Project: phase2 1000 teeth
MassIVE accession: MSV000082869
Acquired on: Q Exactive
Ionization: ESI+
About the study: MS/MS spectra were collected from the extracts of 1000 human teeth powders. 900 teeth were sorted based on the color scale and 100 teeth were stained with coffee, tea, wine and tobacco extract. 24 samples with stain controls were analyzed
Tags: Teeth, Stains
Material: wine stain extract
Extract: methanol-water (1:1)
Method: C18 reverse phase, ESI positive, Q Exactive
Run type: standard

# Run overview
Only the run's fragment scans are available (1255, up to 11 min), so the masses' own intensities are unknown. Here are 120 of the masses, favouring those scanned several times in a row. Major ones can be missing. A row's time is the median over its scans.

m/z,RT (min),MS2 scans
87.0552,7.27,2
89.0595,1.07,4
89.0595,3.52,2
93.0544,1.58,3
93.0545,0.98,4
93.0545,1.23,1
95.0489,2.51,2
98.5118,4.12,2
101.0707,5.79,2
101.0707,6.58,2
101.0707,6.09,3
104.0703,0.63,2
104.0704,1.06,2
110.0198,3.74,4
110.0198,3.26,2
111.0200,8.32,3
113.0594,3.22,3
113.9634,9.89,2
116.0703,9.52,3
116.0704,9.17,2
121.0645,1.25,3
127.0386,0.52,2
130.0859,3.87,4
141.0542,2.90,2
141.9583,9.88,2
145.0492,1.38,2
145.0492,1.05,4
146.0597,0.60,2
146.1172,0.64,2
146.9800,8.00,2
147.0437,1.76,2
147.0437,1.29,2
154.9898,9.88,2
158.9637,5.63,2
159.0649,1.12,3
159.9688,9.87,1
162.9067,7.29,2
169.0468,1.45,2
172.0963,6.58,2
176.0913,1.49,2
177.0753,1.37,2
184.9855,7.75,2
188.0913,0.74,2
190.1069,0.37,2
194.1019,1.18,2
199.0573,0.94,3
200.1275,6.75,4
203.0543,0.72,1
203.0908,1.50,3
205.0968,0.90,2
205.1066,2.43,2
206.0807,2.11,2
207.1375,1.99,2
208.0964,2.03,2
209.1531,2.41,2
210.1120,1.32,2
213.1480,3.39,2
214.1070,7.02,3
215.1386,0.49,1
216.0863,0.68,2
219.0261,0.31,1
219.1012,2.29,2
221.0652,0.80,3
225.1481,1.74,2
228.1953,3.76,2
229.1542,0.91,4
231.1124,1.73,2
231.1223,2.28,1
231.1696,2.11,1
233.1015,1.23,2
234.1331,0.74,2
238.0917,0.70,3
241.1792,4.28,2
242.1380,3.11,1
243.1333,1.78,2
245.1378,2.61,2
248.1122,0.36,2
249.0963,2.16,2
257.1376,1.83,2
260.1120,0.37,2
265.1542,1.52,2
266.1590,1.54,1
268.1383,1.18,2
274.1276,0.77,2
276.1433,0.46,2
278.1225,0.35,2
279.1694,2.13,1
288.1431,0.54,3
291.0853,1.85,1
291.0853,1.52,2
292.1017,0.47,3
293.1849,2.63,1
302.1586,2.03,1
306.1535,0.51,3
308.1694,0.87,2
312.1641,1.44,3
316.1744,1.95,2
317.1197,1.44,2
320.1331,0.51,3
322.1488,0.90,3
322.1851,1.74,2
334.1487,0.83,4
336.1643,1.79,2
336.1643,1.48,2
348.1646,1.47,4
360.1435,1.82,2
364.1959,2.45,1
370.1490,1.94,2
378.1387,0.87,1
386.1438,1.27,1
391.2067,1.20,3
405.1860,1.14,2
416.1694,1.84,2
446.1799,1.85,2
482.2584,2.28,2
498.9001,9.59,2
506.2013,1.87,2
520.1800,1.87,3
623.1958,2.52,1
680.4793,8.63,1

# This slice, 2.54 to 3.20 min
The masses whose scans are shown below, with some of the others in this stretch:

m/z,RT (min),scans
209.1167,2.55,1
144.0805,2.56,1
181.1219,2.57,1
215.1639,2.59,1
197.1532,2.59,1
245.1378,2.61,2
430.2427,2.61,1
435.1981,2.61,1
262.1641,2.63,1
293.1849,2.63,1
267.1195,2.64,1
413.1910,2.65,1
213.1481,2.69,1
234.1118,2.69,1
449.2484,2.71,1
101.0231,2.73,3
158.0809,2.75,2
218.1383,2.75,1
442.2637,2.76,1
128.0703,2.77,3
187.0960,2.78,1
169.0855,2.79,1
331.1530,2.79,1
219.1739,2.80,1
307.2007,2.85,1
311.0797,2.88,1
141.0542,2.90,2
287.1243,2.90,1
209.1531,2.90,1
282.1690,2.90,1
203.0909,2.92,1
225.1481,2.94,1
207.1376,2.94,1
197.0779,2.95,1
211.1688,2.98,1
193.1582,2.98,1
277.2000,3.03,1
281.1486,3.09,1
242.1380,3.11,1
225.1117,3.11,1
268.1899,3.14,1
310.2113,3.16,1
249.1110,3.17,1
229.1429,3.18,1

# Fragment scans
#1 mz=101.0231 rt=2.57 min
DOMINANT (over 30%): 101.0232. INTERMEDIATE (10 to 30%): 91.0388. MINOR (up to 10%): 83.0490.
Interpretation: Ion formula probably C4H5O3+. Possibly formed in the source.

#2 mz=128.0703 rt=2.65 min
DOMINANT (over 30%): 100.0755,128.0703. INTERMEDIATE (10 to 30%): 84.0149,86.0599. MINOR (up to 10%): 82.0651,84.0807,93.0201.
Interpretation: Ion formula C6H10NO2+; adduct and structure open.
Peak formulas, by exact mass:
  128.0703: C6H10NO2+ (precursor)
  100.0755: C5H10NO+ loss of CO
  86.0599: C4H8NO+ loss of C2H2O
  84.0807: C5H10N+ loss of CO2
  82.0651: C5H8N+ loss of CH2O2

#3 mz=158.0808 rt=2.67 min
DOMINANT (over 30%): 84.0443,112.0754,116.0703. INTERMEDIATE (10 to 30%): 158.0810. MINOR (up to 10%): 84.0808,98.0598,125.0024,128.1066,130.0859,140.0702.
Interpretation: Ion formula C7H12NO3+; adduct and structure open. Likely class: Carboxylic acids and derivatives.
Peak formulas, by exact mass:
  158.0810: C7H12NO3+ (precursor)
  140.0702: C7H10NO2+ loss of H2O
  130.0859: C6H12NO2+ loss of CO
  116.0703: C5H10NO2+ loss of C2H2O
  112.0754: C6H10NO+ loss of CH2O2
  98.0598: C5H8NO+ loss of C2H4O2
  84.0808: C5H10N+ loss of C2H2O3
  84.0443: C4H6NO+ loss of C3H6O2
Chance of each structure:
  2-(ethylamino)pentanedioic acid, CCNC(CCC(=O)O)C(=O)O as [M+H-H2O]+ 0.10
  1-ethyl-5-oxopyrrolidine-2-carboxylic acid, CCN1C(=O)CCC1C(=O)O as [M+H]+ 0.06
  other 0.84

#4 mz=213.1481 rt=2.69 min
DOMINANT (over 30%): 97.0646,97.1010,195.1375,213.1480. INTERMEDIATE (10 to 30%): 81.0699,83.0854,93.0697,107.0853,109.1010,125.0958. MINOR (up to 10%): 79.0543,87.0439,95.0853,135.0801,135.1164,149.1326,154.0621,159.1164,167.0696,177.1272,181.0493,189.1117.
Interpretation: Ion formula C12H21O3+; adduct and structure open.
Peak formulas, by exact mass:
  213.1480: C12H21O3+ (precursor)
  195.1375: C12H19O2+ loss of H2O
  177.1272: C12H17O+ loss of 2 H2O
  159.1164: C12H15+ loss of 3 H2O
  149.1326: C11H17+ loss of CH2O2 + H2O
  135.1164: C10H15+ loss of C2H6O3
  135.0801: C9H11O+
  125.0958: C8H13O+ loss of C4H8O2
  109.1010: C8H13+
  107.0853: C8H11+
  97.1010: C7H13+
  97.0646: C6H9O+
  95.0853: C7H11+
  93.0697: C7H9+
  87.0439: C4H7O2+
  83.0854: C6H11+
  81.0699: C6H9+
  79.0543: C6H7+

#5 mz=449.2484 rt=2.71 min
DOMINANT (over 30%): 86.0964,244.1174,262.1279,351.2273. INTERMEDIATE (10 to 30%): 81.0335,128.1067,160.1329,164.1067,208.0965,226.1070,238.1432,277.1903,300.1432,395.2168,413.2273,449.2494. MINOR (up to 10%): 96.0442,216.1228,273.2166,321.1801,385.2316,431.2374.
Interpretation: Losses from the precursor: 2 H2O to 413.2273, 3 H2O to 395.2168. Formula candidates: C20H37N2O9+ 0.88. The first would be C20H36N2O9 as [M+H]+. If C20H37N2O9+: fragments: 431.2374 C20H35N2O8+, 413.2273 C20H33N2O7+, 395.2168 C20H31N2O6+, 385.2316 C19H33N2O6+, 351.2273 C19H31N2O4+, 321.1801 C17H25N2O4+, 300.1432 C14H22NO6+, 273.2166 C14H29N2O3+, 262.1279 C11H20NO6+, 244.1174 C11H18NO5+, 238.1432 C13H20NO3+, 226.1070 C11H16NO4+, 216.1228 C10H18NO4+, 208.0965 C11H14NO3+, 164.1067 C10H14NO+, 160.1329 C8H18NO2+, 128.1067 C7H14NO+, 96.0442 C5H6NO+, 86.0964 C5H12N+, 81.0335 C5H5O+.

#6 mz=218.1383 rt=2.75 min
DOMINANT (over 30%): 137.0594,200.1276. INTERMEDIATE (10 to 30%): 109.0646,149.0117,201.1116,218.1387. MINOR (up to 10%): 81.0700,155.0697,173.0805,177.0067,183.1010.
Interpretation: Ion formula C10H20NO4+; adduct and structure open.
Peak formulas, by exact mass:
  218.1387: C10H20NO4+ (precursor)
  201.1116: C10H17O4+ loss of NH3
  200.1276: C10H18NO3+ loss of H2O
  183.1010: C10H15O3+ loss of H2O + NH3
  173.0805: C8H13O4+ loss of C2H7N
  155.0697: C8H11O3+
  137.0594: C8H9O2+
  109.0646: C7H9O+
  81.0700: C6H9+

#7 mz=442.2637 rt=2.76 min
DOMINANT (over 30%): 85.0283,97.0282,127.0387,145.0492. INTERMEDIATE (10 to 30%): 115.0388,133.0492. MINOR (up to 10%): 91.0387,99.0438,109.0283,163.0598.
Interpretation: Putatively 2-octoxy-6-[[(2S,3R,4S,5R)-3,4,5-trihydroxyoxan-2-yl]oxymethyl]oxane-3,4,5-triol (C19H36O10, [M+NH4]+): CCCCCCCCOC1OC(COC2OCC(O)C(O)C2O)C(O)C(O)C1O Regioisomers cannot be ruled out by MS2.
Peak formulas, by exact mass:
  163.0598: C6H11O5+
  145.0492: C6H9O4+
  133.0492: C5H9O4+
  127.0387: C6H7O3+
  115.0388: C5H7O3+
  109.0283: C6H5O2+
  99.0438: C5H7O2+
  97.0282: C5H5O2+
  91.0387: C3H7O3+
  85.0283: C4H5O2+

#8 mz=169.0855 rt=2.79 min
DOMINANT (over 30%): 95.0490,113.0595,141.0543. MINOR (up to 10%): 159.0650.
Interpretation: Ion formula C9H13O3+; adduct and structure open.
Peak formulas, by exact mass:
  141.0543: C7H9O3+ loss of C2H4
  113.0595: C6H9O2+ loss of C3H4O
  95.0490: C6H7O+ loss of C3H6O2

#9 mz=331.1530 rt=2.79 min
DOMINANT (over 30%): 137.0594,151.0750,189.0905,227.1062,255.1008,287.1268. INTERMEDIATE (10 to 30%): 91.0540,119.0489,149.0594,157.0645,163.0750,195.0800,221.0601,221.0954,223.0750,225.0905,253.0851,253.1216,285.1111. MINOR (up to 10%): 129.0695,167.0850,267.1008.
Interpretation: Ion formula C19H23O5+; adduct and structure open.
Peak formulas, by exact mass:
  287.1268: C17H19O4+ loss of C2H4O
  285.1111: C17H17O4+ loss of C2H6O
  267.1008: C17H15O3+
  255.1008: C16H15O3+ loss of C3H8O2
  253.1216: C17H17O2+ loss of C2H6O3
  253.0851: C16H13O3+
  227.1062: C15H15O2+
  225.0905: C15H13O2+
  221.0954: C16H13O+
  195.0800: C14H11O+
  189.0905: C12H13O2+
  167.0850: C13H11+
  163.0750: C10H11O2+
  157.0645: C11H9O+
  151.0750: C9H11O2+
  149.0594: C9H9O2+
  137.0594: C8H9O2+
  129.0695: C10H9+
  119.0489: C8H7O+
  91.0540: C7H7+

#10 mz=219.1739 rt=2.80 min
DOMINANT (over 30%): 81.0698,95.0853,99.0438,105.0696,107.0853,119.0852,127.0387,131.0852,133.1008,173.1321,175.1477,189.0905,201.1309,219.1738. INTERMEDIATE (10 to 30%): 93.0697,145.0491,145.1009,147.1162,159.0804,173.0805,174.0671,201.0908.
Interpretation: Ion formula C15H23O+; adduct and structure open.
Peak formulas, by exact mass:
  219.1738: C15H23O+ (precursor)
  175.1477: C13H19+ loss of C2H4O
  173.1321: C13H17+ loss of C2H6O
  147.1162: C11H15+ loss of C4H8O
  145.1009: C11H13+ loss of C4H10O
  133.1008: C10H13+ loss of C5H10O
  131.0852: C10H11+ loss of C5H12O
  119.0852: C9H11+
  107.0853: C8H11+
  105.0696: C8H9+
  95.0853: C7H11+
  93.0697: C7H9+
  81.0698: C6H9+

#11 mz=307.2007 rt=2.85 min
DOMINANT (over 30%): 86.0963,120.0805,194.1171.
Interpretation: Ion C17H27N2O3+, likely [M+H]+ of C17H26N2O3; structure open. Likely class: Carboxylic acids and derivatives.
Peak formulas, by exact mass:
  194.1171: C11H16NO2+
  120.0805: C8H10N+
  86.0963: C5H12N+
Chance of each structure for C17H26N2O3 [M+H]+:
  CCOC(=O)C(Cc1ccccc1)NC(=O)C(N)CC(C)C 0.07
  CCOC(=O)C(Cc1ccccc1)NC(=O)C(N)C(C)CC (in silico) 0.06
  other 0.87

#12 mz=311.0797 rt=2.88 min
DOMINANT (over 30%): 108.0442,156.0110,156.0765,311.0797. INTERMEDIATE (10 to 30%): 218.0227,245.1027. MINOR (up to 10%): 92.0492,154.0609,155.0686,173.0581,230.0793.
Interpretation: C12H14N4O4S, seen as [M+H]+. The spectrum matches Sulfadimethoxine, c1(S(=O)(=O)Nc2cc(OC)nc(OC)n2)ccc(N)cc1 (MSI level 2). Compound class: Benzene and substituted derivatives.
Peak formulas, by exact mass:
  311.0797: C12H15N4O4S+ (precursor)
  245.1027: C12H13N4O2+ loss of H2O2S
  218.0227: C6H8N3O4S+ (*S(=O)(=O)Nc1cc(OC)nc(OC)n1)
  156.0765: C6H10N3O2+ (*Nc1cc(OC)nc(OC)n1)
  156.0110: C6H6NO2S+ (*S(=O)(=O)c1ccc(N)cc1)
  154.0609: C6H8N3O2+ (*Nc1cc(OC)nc(OC)n1)
  108.0442: C6H6NO+
  92.0492: C6H6N+ (*c1ccc(N)cc1)

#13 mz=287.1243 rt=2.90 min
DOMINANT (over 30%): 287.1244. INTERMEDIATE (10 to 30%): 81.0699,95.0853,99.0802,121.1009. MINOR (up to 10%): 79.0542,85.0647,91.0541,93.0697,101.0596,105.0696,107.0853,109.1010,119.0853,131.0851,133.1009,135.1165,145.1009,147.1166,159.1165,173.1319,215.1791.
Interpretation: Ion C15H20NaO4+, likely [M+Na]+ of C15H20O4; structure open.
Peak formulas, by exact mass:
  287.1244: C15H20NaO4+ (precursor)
  173.1319: C13H17+
  159.1165: C12H15+
  147.1166: C11H15+
  145.1009: C11H13+
  135.1165: C10H15+
  133.1009: C10H13+
  131.0851: C10H11+
  121.1009: C9H13+
  119.0853: C9H11+
  109.1010: C8H13+
  107.0853: C8H11+
  105.0696: C8H9+
  101.0596: C5H9O2+
  99.0802: C6H11O+
  95.0853: C7H11+
  93.0697: C7H9+
  91.0541: C7H7+
  85.0647: C5H9O+
  81.0699: C6H9+
  79.0542: C6H7+

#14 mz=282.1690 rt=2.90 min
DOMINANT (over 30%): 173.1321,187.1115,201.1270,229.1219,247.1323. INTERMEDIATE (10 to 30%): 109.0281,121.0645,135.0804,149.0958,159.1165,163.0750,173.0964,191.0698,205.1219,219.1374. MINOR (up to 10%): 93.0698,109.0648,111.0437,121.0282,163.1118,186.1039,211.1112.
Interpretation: Elutes with scan 13, and the two masses fit one molecule, C15H20O4, as [M+Na]+ there and [M+NH4]+ here. The ion is then C15H24NO4+.
Peak formulas, by exact mass:
  247.1323: C15H19O3+ loss of H2O + NH3
  229.1219: C15H17O2+ loss of 2 H2O + NH3
  219.1374: C14H19O2+ loss of CH5NO2
  211.1112: C15H15O+
  205.1219: C13H17O2+ loss of C2H7NO2
  201.1270: C14H17O+
  187.1115: C13H15O+
  173.1321: C13H17+
  173.0964: C12H13O+
  163.1118: C11H15O+
  163.0750: C10H11O2+
  159.1165: C12H15+
  149.0958: C10H13O+
  135.0804: C9H11O+
  121.0645: C8H9O+
  121.0282: C7H5O2+
  111.0437: C6H7O2+
  109.0648: C7H9O+
  109.0281: C6H5O2+
  93.0698: C7H9+
Chance of each structure for C15H20O4 [M+NH4]+:
  CC1=CC(=O)OC(C23OC2(C)CC(=O)CC3(C)C)C1 0.04
  CC(C=CC1C(CO)=CC(=O)CC1(C)C)=CC(=O)O 0.03
  CC(C=CC1(O)C(C)=CC(=O)C(C)C1C)=CC(=O)O 0.03
  other 0.90

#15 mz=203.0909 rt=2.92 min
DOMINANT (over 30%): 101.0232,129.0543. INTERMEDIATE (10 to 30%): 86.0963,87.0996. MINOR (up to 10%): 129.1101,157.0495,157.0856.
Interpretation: Fragments with one fitting formula: 129.0543 C6H9O3+, 101.0232 C4H5O3+.

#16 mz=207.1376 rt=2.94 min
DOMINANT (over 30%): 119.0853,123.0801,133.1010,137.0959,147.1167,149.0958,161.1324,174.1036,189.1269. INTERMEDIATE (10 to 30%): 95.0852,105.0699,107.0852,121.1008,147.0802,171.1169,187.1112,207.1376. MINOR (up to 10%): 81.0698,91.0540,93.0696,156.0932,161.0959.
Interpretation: Ion formula C13H19O2+; adduct and structure open.
Peak formulas, by exact mass:
  207.1376: C13H19O2+ (precursor)
  189.1269: C13H17O+ loss of H2O
  174.1036: C12H14O+•
  171.1169: C13H15+ loss of 2 H2O
  161.1324: C12H17+ loss of CH2O2
  161.0959: C11H13O+ loss of C2H6O
  149.0958: C10H13O+ loss of C3H6O
  147.1167: C11H15+ loss of C2H4O2
  147.0802: C10H11O+ loss of C3H8O
  137.0959: C9H13O+ loss of C4H6O
  133.1010: C10H13+ loss of C3H6O2
  123.0801: C8H11O+ loss of C5H8O
  121.1008: C9H13+ loss of C4H6O2
  119.0853: C9H11+ loss of C4H8O2
  107.0852: C8H11+
  105.0699: C8H9+
  95.0852: C7H11+
  93.0696: C7H9+
  91.0540: C7H7+
  81.0698: C6H9+
Chance of each structure for C13H18O2 [M+H]+:
  4-Oxo-b-ionone, CC(=O)C=CC1=C(C)C(=O)CCC1(C)C 0.07
  3,5,5-trimethyl-4-[(E)-3-oxobut-1-enyl]cyclohex-2-en-1-one, CC(=O)C=CC1C(C)=CC(=O)CC1(C)C 0.05
  CC1=CCC2(O1)C(C)=CC(=O)CC2(C)C 0.05
  other 0.83

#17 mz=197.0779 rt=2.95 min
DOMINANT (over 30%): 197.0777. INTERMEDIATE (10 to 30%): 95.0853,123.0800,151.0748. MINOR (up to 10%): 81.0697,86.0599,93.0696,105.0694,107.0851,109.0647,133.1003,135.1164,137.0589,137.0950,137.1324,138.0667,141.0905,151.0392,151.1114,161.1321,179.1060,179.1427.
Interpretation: Ion formula probably C8H14NaO4+.
Peak formulas, by exact mass:
  197.0777: C8H14NaO4+ (precursor)
  138.0667: C8H10O2+•
  137.0589: C8H9O2+
  123.0800: C8H11O+
  109.0647: C7H9O+
  105.0694: C8H9+
  95.0853: C7H11+
  93.0696: C7H9+
  81.0697: C6H9+
Chance of each structure for C8H14O4 [M+Na]+:
  2-Propylglutaric acid, CCCC(CCC(=O)O)C(=O)O 0.21
  other 0.79

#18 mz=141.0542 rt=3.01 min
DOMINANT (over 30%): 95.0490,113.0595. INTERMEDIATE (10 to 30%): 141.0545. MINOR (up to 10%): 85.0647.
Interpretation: Ion formula C7H9O3+; adduct and structure open.
Peak formulas, by exact mass:
  141.0545: C7H9O3+ (precursor)
  113.0595: C6H9O2+ loss of CO
  95.0490: C6H7O+ loss of CH2O2
  85.0647: C5H9O+ loss of C2O2

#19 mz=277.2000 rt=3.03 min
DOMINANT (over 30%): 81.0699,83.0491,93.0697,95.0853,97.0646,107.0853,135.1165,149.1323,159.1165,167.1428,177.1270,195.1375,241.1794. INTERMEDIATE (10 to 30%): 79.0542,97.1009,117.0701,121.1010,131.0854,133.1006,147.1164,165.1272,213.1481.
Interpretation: Ion C14H29O5+, likely [M+H]+ of C14H28O5; structure open.
Peak formulas, by exact mass:
  241.1794: C14H25O3+ loss of 2 H2O
  213.1481: C12H21O3+
  195.1375: C12H19O2+
  177.1270: C12H17O+
  167.1428: C11H19O+
  165.1272: C11H17O+
  159.1165: C12H15+
  149.1323: C11H17+
  147.1164: C11H15+
  135.1165: C10H15+
  133.1006: C10H13+
  131.0854: C10H11+
  121.1010: C9H13+
  117.0701: C9H9+
  107.0853: C8H11+
  97.1009: C7H13+
  97.0646: C6H9O+
  95.0853: C7H11+
  93.0697: C7H9+
  83.0491: C5H7O+
  81.0699: C6H9+
  79.0542: C6H7+
Chance of each structure for C14H28O5 [M+H]+:
  CCOC(=O)CCCCCCCCC(O)C(O)CO (in silico) 0.13
  other 0.87

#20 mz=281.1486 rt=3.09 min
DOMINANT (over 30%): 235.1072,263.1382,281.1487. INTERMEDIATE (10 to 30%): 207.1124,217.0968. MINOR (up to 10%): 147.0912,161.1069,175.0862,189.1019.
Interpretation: Ion C14H21N2O4+, likely [M+H]+ of C14H20N2O4; structure open.
Peak formulas, by exact mass:
  281.1487: C14H21N2O4+ (precursor)
  263.1382: C14H19N2O3+ loss of H2O
  235.1072: C12H15N2O3+ loss of C2H6O
  217.0968: C12H13N2O2+
  207.1124: C11H15N2O2+ loss of C3H6O2
  189.1019: C11H13N2O+ loss of C3H8O3
  175.0862: C10H11N2O+
  161.1069: C10H13N2+
  147.0912: C9H11N2+

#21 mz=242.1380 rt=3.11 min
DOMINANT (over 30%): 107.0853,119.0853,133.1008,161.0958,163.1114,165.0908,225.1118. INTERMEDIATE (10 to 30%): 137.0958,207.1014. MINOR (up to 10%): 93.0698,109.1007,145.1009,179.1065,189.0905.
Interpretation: Ion formula C12H20NO4+; adduct and structure open.
Peak formulas, by exact mass:
  225.1118: C12H17O4+ loss of NH3
  207.1014: C12H15O3+ loss of H2O + NH3
  189.0905: C12H13O2+ loss of 2 H2O + NH3
  179.1065: C11H15O2+ loss of CH5NO2
  165.0908: C10H13O2+ loss of C2H7NO2
  163.1114: C11H15O+ loss of CH5NO3
  161.0958: C11H13O+
  145.1009: C11H13+
  137.0958: C9H13O+
  133.1008: C10H13+
  119.0853: C9H11+
  109.1007: C8H13+
  107.0853: C8H11+
  93.0698: C7H9+

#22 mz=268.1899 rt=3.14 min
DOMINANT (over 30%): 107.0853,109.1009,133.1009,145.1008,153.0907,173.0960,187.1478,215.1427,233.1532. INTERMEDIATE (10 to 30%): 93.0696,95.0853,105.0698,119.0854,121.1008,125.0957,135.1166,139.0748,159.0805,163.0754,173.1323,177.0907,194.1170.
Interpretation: Ion C15H26NO3+, likely [M+NH4]+ of C15H22O3; structure open. Likely class: Prenol lipids.
Peak formulas, by exact mass:
  233.1532: C15H21O2+ loss of H2O + NH3
  215.1427: C15H19O+ loss of 2 H2O + NH3
  194.1170: C11H16NO2+ loss of C4H10O
  187.1478: C14H19+
  173.1323: C13H17+
  173.0960: C12H13O+
  153.0907: C9H13O2+
  145.1008: C11H13+
  139.0748: C8H11O2+
  135.1166: C10H15+
  133.1009: C10H13+
  125.0957: C8H13O+
  121.1008: C9H13+
  119.0854: C9H11+
  109.1009: C8H13+
  107.0853: C8H11+
  105.0698: C8H9+
  95.0853: C7H11+
  93.0696: C7H9+

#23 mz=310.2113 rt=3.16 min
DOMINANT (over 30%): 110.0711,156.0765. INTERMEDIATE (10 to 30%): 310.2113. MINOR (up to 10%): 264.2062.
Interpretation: Putatively C10:0 N-Acyl Histidine (C16H27N3O3, [M+H]+): CCCCCCCCCC(=O)NC(Cc1c[nH]cn1)C(=O)O Could also be His-C10:0 (CCCCCCCCCC(=O)NC(Cc1ncc[nH]1)C(=O)O).
Peak formulas, by exact mass:
  310.2113: C16H28N3O3+ (precursor)
  264.2062: C15H26N3O+ loss of CH2O2
  156.0765: C6H10N3O2+
  110.0711: C5H8N3+

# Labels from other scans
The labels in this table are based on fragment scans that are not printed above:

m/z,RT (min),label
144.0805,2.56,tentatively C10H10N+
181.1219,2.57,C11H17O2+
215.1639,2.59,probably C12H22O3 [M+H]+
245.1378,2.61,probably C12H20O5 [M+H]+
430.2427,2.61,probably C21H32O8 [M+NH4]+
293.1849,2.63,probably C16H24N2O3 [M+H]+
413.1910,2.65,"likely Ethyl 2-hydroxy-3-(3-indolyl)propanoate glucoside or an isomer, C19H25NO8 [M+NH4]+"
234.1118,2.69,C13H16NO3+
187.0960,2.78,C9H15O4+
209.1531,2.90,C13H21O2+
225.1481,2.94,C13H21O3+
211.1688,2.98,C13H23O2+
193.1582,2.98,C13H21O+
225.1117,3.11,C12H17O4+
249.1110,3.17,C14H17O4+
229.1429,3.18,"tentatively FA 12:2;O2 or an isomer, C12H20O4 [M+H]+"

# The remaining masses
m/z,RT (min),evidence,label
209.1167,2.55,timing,probably [M+H-2H2O]+ of the molecule that gives 245.1378 (C12H20O5)
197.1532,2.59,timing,probably [M+H-H2O]+ of the molecule that gives 215.1639 (C12H22O3)
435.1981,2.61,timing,probably [M+Na]+ of the molecule that gives 430.2427 (C21H32O8)
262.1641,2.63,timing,probably [M+NH4]+ of the molecule that gives 245.1378 (C12H20O5)
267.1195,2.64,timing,probably [M+Na]+ of the molecule that gives 245.1378 (C12H20O5)
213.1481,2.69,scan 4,C12H21O3+
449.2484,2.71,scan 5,no label
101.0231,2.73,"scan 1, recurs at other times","tentatively C4H5O3+ (perhaps background, or a peak's tail)"
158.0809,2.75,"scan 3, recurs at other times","C7H12NO3+ (perhaps background, or a peak's tail)"
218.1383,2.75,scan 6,C10H20NO4+
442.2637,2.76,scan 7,"putatively 2-octoxy-6-[[(2S,3R,4S,5R)-3,4,5-trihydroxyoxan-2-yl]oxymethyl]oxane-3,4,5-triol or an isomer, C19H36O10 [M+NH4]+"
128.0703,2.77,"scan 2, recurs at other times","C6H10NO2+ (perhaps background, or a peak's tail)"
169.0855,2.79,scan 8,C9H13O3+
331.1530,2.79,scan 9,C19H23O5+
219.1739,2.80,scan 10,C15H23O+
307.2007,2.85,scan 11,probably C17H26N2O3 [M+H]+
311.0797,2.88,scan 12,"putatively Sulfadimethoxine, C12H14N4O4S [M+H]+, often an added standard"
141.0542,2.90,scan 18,C7H9O3+
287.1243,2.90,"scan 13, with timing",probably [M+Na]+ of the molecule that gives 282.1690 (C15H20O4)
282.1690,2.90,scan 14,probably C15H20O4 [M+NH4]+
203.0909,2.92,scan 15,no label
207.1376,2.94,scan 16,C13H19O2+
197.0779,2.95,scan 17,tentatively C8H14NaO4+
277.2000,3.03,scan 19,probably C14H28O5 [M+H]+
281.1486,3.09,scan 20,probably C14H20N2O4 [M+H]+
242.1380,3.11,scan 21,C12H20NO4+
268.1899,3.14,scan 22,probably C15H22O3 [M+NH4]+
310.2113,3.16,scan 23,"putatively C10:0 N-Acyl Histidine or an isomer, C16H27N3O3 [M+H]+"

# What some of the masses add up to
- At 2.59 min, 2 masses probably come from one molecule, C12H22O3: 215.1639 [M+H]+ and 197.1532 [M+H-H2O]+.
- At 2.61 min, 4 masses probably come from one molecule, C12H20O5: 245.1378 [M+H]+, 267.1195 [M+Na]+, 262.1641 [M+NH4]+ and 209.1167 [M+H-2H2O]+.
- At 2.61 min, 2 masses probably come from one molecule, C21H32O8: 430.2427 [M+NH4]+ and 435.1981 [M+Na]+.
- At 2.90 min, 2 masses probably come from one molecule, C15H20O4: 282.1690 [M+NH4]+ and 287.1243 [M+Na]+.